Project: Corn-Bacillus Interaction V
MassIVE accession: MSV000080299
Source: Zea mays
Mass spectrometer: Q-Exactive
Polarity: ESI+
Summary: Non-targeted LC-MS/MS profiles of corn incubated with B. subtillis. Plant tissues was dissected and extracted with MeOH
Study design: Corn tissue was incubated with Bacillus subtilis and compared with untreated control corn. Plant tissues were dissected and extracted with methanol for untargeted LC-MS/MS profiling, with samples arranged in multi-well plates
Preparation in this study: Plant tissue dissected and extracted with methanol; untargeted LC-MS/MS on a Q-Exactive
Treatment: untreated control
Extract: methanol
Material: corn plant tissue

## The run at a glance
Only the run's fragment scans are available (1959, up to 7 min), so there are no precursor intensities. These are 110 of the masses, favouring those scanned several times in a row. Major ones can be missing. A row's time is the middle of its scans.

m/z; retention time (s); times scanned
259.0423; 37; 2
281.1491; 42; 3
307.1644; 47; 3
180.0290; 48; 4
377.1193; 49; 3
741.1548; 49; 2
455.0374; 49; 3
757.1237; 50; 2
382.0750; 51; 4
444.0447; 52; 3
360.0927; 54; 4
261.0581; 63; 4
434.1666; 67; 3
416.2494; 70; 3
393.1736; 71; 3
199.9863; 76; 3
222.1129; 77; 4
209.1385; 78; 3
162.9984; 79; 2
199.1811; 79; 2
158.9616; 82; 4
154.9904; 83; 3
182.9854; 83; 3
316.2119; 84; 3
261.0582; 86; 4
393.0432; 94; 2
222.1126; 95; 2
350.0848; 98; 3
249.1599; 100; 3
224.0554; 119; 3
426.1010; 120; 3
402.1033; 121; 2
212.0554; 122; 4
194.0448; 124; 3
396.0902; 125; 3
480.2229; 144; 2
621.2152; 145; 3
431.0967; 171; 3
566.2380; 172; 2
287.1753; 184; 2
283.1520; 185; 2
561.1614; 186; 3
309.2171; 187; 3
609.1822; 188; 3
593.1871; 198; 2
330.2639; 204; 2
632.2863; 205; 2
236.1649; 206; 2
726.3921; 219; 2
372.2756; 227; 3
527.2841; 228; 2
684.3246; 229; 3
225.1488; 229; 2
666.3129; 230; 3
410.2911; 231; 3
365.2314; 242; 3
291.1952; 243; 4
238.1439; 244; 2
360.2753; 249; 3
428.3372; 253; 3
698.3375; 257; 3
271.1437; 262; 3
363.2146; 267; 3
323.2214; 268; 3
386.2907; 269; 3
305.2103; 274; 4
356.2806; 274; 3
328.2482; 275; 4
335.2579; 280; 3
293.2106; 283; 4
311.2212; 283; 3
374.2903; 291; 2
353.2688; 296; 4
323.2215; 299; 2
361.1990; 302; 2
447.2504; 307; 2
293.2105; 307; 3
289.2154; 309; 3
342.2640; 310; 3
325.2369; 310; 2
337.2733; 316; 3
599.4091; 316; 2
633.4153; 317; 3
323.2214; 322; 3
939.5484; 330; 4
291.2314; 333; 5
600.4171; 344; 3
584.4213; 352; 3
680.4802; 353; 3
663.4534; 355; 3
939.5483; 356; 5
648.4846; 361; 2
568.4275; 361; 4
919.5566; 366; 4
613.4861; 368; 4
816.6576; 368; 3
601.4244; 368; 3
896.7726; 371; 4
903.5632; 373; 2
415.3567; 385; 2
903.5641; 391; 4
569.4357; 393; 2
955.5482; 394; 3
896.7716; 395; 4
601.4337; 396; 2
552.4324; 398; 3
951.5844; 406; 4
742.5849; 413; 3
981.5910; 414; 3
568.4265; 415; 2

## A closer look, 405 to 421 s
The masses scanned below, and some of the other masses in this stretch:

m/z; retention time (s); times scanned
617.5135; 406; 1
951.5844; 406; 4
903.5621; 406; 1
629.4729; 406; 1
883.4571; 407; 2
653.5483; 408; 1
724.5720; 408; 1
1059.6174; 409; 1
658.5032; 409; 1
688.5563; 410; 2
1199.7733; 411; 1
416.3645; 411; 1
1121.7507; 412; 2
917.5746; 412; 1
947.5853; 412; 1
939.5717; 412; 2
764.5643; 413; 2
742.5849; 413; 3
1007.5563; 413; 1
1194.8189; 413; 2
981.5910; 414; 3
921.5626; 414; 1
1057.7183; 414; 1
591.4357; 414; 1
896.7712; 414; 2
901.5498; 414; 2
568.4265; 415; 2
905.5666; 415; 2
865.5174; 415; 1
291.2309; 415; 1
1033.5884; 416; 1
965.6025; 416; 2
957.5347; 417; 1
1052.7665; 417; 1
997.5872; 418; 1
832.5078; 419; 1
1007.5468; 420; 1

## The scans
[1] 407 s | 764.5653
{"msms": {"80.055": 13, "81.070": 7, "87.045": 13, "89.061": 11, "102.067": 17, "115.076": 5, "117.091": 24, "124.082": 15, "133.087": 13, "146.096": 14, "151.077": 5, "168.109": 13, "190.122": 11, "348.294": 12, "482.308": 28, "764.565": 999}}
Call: Probably HexCer 36:2;O3, C42H79NO9, as [M+Na]+. A better scan would help confirm this.
Peaks:
- 764.565: C42H79NNaO9+ (precursor)
- 482.308: C24H45NNaO7+
- 190.122: C12H16NO+
- 146.096: C10H12N+
- 117.091: C6H13O2+
- 115.076: C6H11O2+
- 87.045: C4H7O2+
- 81.070: C6H9+

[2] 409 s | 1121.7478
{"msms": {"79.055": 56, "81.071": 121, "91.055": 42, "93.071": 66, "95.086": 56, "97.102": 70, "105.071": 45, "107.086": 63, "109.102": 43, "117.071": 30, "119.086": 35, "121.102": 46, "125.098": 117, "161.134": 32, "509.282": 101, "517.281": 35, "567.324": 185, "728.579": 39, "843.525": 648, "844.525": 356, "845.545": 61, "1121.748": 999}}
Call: By mass alone: 119.086 C9H11+, 95.086 C7H11+, 93.071 C7H9+, 91.055 C7H7+, 79.055 C6H7+.

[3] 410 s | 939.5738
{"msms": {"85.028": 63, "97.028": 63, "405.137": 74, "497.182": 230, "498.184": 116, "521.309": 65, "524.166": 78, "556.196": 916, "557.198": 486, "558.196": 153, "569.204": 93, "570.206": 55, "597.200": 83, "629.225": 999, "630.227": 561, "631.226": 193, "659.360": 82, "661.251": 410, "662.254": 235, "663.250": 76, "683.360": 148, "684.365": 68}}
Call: By mass alone: 97.028 C5H5O2+, 85.028 C4H5O2+.

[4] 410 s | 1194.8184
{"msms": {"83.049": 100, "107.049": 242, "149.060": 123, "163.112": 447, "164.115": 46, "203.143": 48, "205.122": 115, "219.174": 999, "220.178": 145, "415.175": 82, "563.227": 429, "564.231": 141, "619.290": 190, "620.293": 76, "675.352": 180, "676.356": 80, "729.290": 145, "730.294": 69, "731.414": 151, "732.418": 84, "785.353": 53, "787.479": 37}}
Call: [M+NH4]+ of C73H108O12, probably Antioxidant 1010, CC(C)(C)c1cc(CCC(=O)OCC(COC(=O)CCc2cc(C(C)(C)C)c(O)c(C(C)(C)C)c2)(COC(=O)CCc2cc(C(C)(C)C)c(O)c(C(C)(C)C)c2)COC(=O)CCc2cc(C(C)(C)C)c(O)c(C(C)(C)C)c2)cc(C(C)(C)C)c1O.
Chance of each structure for C73H108O12 [M+NH4]+:
- Antioxidant 1010, CC(C)(C)c1cc(CCC(=O)OCC(COC(=O)CCc2cc(C(C)(C)C)c(O)c(C(C)(C)C)c2)(COC(=O)CCc2cc(C(C)(C)C)c(O)c(C(C)(C)C)c2)COC(=O)CCc2cc(C(C)(C)C)c(O)c(C(C)(C)C)c2)cc(C(C)(C)C)c1O (84%)
- not listed (16%)
Peaks:
- 785.353: C45H53O12+
- 731.414: C44H59O9+
- 729.290: C41H45O12+
- 675.352: C40H51O9+
- 415.175: C23H27O7+
- 219.174: C15H23O+ (piece *Cc1cc(C(C)(C)C)c(O)c(C(C)(C)C)c1)
- 205.122: C13H17O2+
- 203.143: C14H19O+
- 163.112: C11H15O+
- 149.060: C9H9O2+
- 107.049: C7H7O+ hydroxybenzyl
- 83.049: C5H7O+

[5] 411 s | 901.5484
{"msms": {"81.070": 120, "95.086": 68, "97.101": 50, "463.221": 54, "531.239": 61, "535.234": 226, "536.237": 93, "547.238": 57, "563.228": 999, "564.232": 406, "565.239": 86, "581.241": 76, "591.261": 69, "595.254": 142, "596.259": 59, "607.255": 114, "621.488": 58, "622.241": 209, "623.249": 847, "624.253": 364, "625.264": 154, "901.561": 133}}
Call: Tentative composition C55H73N4O7+.
Chance of each structure for C55H72N4O7 [M+H]+:
- C=CC1=C(C)C2=NC1=CC1=NC(=C(CC)C1=CO)C=c1[nH]c3c(c1C)C(=O)C(O)(C(=O)OC)C=3C1=NC(=C2)C(C)C1CCC(=O)OCC=C(C)CCCC(C)CCCC(C)CCCC(C)C (27%)
- not listed (73%)
Peaks:
- 625.264: C35H37N4O7+
- 623.249: C35H35N4O7+
- 622.241: C35H34N4O7+•
- 607.255: C35H35N4O6+
- 595.254: C34H35N4O6+
- 591.261: C35H35N4O5+
- 563.228: C33H31N4O5+
- 535.234: C32H31N4O4+
- 463.221: C27H31N2O5+
- 97.101: C7H13+
- 95.086: C7H11+
- 81.070: C6H9+

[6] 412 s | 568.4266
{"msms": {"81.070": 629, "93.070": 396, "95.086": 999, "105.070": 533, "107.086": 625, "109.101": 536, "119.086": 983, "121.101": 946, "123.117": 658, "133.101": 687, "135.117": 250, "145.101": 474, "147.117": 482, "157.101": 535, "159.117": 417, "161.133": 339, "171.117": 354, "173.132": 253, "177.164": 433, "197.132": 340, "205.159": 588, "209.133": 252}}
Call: By mass alone: 173.132 C13H17+, 171.117 C13H15+, 161.133 C12H17+, 159.117 C12H15+, 157.101 C12H13+, 147.117 C11H15+, 145.101 C11H13+, 135.117 C10H15+, 123.117 C9H15+, 119.086 C9H11+, 109.101 C8H13+, 107.086 C8H11+, 105.070 C8H9+, 95.086 C7H11+, 93.070 C7H9+, 81.070 C6H9+. Ranked ion formulas (unconfirmed): C38H54N3O+, score 0.31.

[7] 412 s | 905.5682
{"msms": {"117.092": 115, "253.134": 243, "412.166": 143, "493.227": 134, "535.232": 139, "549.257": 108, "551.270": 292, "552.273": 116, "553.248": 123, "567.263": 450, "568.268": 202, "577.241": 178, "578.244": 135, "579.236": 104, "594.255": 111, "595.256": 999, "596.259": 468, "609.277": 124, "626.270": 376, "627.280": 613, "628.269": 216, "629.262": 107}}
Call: Tentative composition C55H75N4O7+. The selected precursor is its M+2 isotope peak.

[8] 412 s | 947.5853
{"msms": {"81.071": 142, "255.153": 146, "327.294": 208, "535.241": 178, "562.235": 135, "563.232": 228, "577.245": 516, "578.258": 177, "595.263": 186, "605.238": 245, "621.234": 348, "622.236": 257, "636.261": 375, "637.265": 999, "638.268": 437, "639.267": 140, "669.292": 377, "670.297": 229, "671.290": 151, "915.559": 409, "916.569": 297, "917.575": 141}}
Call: Precursor loses CH4O to 915.559.

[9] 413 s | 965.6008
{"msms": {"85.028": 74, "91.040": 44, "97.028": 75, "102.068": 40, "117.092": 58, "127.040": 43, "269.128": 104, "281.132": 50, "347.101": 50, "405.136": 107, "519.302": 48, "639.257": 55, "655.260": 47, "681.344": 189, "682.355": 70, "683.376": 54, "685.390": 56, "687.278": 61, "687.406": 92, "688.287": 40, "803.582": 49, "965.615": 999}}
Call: By mass alone: 97.028 C5H5O2+, 85.028 C4H5O2+.

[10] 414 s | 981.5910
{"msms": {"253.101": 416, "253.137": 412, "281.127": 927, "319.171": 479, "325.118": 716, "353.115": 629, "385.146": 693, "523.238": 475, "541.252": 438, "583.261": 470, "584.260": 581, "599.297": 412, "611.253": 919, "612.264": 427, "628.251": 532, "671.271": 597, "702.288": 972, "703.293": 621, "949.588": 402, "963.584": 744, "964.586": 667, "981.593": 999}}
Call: Tentative composition C52H89N2O11S2+. This ion alone may not settle the call.
Peaks:
- 981.593: C52H89N2O11S2+ (precursor)
- 964.586: C52H88N2O10S2+•
- 963.584: C52H87N2O10S2+
- 703.293: C32H51N2O11S2+
- 702.288: C32H50N2O11S2+•
- 628.251: C29H44N2O9S2+•
- 599.297: C30H49NO7S2+•
- 584.260: C28H44N2O7S2+•
- 583.261: C26H47O10S2+
- 325.118: C18H17N2O4+
- 253.137: C13H21N2OS+

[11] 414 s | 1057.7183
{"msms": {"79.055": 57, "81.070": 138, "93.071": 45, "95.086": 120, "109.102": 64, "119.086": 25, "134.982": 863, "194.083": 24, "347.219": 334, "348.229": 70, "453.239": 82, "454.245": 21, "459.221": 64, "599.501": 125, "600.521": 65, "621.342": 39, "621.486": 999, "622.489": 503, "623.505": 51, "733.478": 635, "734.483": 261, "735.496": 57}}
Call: By mass alone: 95.086 C7H11+, 81.070 C6H9+.

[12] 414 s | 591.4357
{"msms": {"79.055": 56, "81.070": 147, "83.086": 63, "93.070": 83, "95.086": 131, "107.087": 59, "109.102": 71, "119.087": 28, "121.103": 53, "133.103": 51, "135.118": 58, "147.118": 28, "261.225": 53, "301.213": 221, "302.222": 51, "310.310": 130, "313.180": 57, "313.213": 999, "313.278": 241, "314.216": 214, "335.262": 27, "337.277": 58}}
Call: By mass alone: 95.086 C7H11+, 93.070 C7H9+, 81.070 C6H9+.

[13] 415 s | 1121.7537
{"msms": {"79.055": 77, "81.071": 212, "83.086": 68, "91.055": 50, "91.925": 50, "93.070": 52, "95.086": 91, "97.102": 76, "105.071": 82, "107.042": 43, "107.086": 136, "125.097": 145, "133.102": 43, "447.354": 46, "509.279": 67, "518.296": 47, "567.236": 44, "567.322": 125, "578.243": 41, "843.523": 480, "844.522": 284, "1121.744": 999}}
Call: By mass alone: 107.086 C8H11+, 97.102 C7H13+, 95.086 C7H11+, 93.070 C7H9+, 91.055 C7H7+, 83.086 C6H11+, 79.055 C6H7+.

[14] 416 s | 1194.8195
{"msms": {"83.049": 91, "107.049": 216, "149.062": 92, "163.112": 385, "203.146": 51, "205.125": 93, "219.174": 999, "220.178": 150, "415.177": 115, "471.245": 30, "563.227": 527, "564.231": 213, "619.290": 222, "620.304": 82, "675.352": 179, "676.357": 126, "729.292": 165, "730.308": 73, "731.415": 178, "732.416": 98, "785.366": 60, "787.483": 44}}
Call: Tentatively Antioxidant 1010, CC(C)(C)c1cc(CCC(=O)OCC(COC(=O)CCc2cc(C(C)(C)C)c(O)c(C(C)(C)C)c2)(COC(=O)CCc2cc(C(C)(C)C)c(O)c(C(C)(C)C)c2)COC(=O)CCc2cc(C(C)(C)C)c(O)c(C(C)(C)C)c2)cc(C(C)(C)C)c1O (C73H108O12, [M+NH4]+). Likely class: Carboxylic acids and derivatives. A better scan would help confirm this.
Chance of each structure for C73H108O12 [M+NH4]+:
- Antioxidant 1010, CC(C)(C)c1cc(CCC(=O)OCC(COC(=O)CCc2cc(C(C)(C)C)c(O)c(C(C)(C)C)c2)(COC(=O)CCc2cc(C(C)(C)C)c(O)c(C(C)(C)C)c2)COC(=O)CCc2cc(C(C)(C)C)c(O)c(C(C)(C)C)c2)cc(C(C)(C)C)c1O (63%)
- not listed (37%)
Peaks:
- 731.415: C44H59O9+
- 729.292: C41H45O12+
- 675.352: C40H51O9+
- 415.177: C23H27O7+
- 219.174: C15H23O+
- 163.112: C11H15O+
- 107.049: C7H7O+
- 83.049: C5H7O+

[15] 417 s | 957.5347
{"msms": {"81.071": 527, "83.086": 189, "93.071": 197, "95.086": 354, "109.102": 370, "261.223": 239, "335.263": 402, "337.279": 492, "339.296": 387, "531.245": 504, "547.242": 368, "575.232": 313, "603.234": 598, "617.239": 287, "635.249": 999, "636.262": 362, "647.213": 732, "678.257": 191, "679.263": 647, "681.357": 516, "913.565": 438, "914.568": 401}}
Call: Tentative composition C55H74N4NaO9+. This ion alone may not settle the call.
Peaks:
- 647.213: C34H32N4NaO8+
- 636.262: C38H38NO8+
- 575.232: C36H33NO6+•
- 95.086: C7H11+
- 93.071: C7H9+
- 83.086: C6H11+
- 81.071: C6H9+

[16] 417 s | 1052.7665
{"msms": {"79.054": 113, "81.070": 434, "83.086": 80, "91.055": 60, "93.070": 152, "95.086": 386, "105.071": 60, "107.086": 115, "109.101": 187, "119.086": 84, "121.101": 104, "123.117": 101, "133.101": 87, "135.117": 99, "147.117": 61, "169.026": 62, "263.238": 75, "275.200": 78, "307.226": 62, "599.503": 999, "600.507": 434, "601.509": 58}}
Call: By mass alone: 147.117 C11H15+, 135.117 C10H15+, 123.117 C9H15+, 119.086 C9H11+, 109.101 C8H13+, 107.086 C8H11+, 95.086 C7H11+, 93.070 C7H9+, 83.086 C6H11+, 81.070 C6H9+, 79.054 C6H7+.

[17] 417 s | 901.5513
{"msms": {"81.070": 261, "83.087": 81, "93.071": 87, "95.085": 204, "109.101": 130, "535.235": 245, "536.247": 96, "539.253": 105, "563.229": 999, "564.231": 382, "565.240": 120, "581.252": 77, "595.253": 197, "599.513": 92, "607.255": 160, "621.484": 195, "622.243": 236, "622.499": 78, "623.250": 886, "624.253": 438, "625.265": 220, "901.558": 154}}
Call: Tentative composition C55H73N4O7+.
Chance of each structure for C55H72N4O7 [M+H]+:
- C=CC1=C(C)C2=NC1=CC1=NC(=C(CC)C1=CO)C=c1[nH]c3c(c1C)C(=O)C(O)(C(=O)OC)C=3C1=NC(=C2)C(C)C1CCC(=O)OCC=C(C)CCCC(C)CCCC(C)CCCC(C)C (26%)
- not listed (74%)
Peaks:
- 901.558: C55H73N4O7+ (precursor)
- 625.265: C35H37N4O7+
- 623.250: C35H35N4O7+
- 622.499: C44H64NO+
- 622.243: C35H34N4O7+•
- 607.255: C35H35N4O6+
- 595.253: C34H35N4O6+
- 563.229: C33H31N4O5+
- 539.253: C33H35N2O5+
- 535.235: C32H31N4O4+
- 109.101: C8H13+
- 95.085: C7H11+
- 93.071: C7H9+
- 81.070: C6H9+

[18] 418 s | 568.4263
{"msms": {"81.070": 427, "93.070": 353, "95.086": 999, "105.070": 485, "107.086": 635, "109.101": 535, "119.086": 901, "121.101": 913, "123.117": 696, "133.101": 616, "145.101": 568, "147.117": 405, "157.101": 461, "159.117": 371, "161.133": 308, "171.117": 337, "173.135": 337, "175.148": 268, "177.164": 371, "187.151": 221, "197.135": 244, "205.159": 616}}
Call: By mass alone: 171.117 C13H15+, 161.133 C12H17+, 159.117 C12H15+, 157.101 C12H13+, 147.117 C11H15+, 145.101 C11H13+, 123.117 C9H15+, 119.086 C9H11+, 109.101 C8H13+, 107.086 C8H11+, 105.070 C8H9+, 95.086 C7H11+, 93.070 C7H9+, 81.070 C6H9+. Ranked ion formulas (unconfirmed): C38H54N3O+, score 0.29.

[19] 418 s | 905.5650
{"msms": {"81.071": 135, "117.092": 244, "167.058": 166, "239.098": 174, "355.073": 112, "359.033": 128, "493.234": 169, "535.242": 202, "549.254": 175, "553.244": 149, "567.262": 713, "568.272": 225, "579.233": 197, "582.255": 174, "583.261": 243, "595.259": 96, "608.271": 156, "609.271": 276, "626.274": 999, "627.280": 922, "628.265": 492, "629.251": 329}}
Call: No annotation.

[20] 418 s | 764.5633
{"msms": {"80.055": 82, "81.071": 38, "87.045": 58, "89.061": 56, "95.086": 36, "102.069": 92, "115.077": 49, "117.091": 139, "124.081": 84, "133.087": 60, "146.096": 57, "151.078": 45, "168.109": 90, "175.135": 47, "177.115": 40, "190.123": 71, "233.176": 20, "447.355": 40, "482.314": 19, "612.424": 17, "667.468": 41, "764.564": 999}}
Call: Tentative composition C42H79NNaO9+. A better scan would help confirm this.
Peaks:
- 764.564: C42H79NNaO9+ (precursor)
- 612.424: C34H60O9+•
- 190.123: C12H16NO+
- 175.135: C12H17N+•
- 146.096: C10H12N+
- 117.091: C6H13O2+
- 95.086: C7H11+
- 87.045: C4H7O2+
- 81.071: C6H9+

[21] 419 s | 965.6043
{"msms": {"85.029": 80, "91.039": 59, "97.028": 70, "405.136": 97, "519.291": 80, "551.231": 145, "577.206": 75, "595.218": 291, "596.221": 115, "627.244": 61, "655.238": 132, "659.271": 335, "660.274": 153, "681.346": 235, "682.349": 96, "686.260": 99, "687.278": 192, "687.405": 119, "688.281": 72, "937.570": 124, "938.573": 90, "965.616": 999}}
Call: Tentative composition C51H91NaO13P+. A better scan would help confirm this.

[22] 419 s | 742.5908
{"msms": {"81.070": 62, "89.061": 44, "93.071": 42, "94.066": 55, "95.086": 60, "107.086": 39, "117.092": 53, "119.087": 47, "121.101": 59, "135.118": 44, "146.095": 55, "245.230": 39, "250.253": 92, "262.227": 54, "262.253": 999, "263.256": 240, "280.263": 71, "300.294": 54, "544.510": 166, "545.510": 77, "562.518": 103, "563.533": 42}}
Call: This mass peaks at the same time as that of scan 1, and the two masses fit one molecule, C42H79NO9, as [M+Na]+ there and [M+H]+ here. Going by this scan only: By mass alone: 81.070 C6H9+.

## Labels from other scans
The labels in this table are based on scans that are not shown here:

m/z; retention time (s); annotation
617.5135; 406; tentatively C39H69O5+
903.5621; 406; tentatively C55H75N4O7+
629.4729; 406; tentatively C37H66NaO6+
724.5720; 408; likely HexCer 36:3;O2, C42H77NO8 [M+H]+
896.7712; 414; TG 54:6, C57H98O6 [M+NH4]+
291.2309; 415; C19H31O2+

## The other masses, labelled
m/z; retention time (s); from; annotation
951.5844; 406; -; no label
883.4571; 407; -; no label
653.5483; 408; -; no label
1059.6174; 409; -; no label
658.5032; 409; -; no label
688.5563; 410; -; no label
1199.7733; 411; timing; probably [M+Na]+ of the molecule that gives 1194.8189 (likely Antioxidant 1010), usually a lab contaminant
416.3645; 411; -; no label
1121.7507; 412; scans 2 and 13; no label
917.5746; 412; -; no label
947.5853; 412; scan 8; no label
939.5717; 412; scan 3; no label
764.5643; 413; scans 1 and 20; likely HexCer 36:2;O3, C42H79NO9 [M+Na]+
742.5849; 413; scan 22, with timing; probably [M+H]+ of the molecule that gives 764.5643 (likely HexCer 36:2;O3)
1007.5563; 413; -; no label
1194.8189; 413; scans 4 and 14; likely Antioxidant 1010, C73H108O12 [M+NH4]+, usually a lab contaminant
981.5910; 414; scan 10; tentatively C52H89N2O11S2+
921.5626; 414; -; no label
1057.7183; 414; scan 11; no label
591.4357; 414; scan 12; no label
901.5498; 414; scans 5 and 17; tentatively C55H73N4O7+
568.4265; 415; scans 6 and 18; no label
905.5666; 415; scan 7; perhaps an isotope peak of C55H75N4O7+
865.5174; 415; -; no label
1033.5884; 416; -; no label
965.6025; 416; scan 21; tentatively C51H91NaO13P+
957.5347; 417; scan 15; tentatively C55H74N4NaO9+
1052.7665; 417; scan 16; no label
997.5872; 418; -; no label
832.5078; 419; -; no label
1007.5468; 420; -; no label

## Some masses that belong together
- At 413 s, 2 masses probably come from one molecule, likely HexCer 36:2;O3 (C42H79NO9): 764.5643 [M+Na]+ and 742.5849 [M+H]+.
- At 413 s, 2 masses probably come from one molecule, likely Antioxidant 1010 (C73H108O12), usually a lab contaminant: 1194.8189 [M+NH4]+ and 1199.7733 [M+Na]+.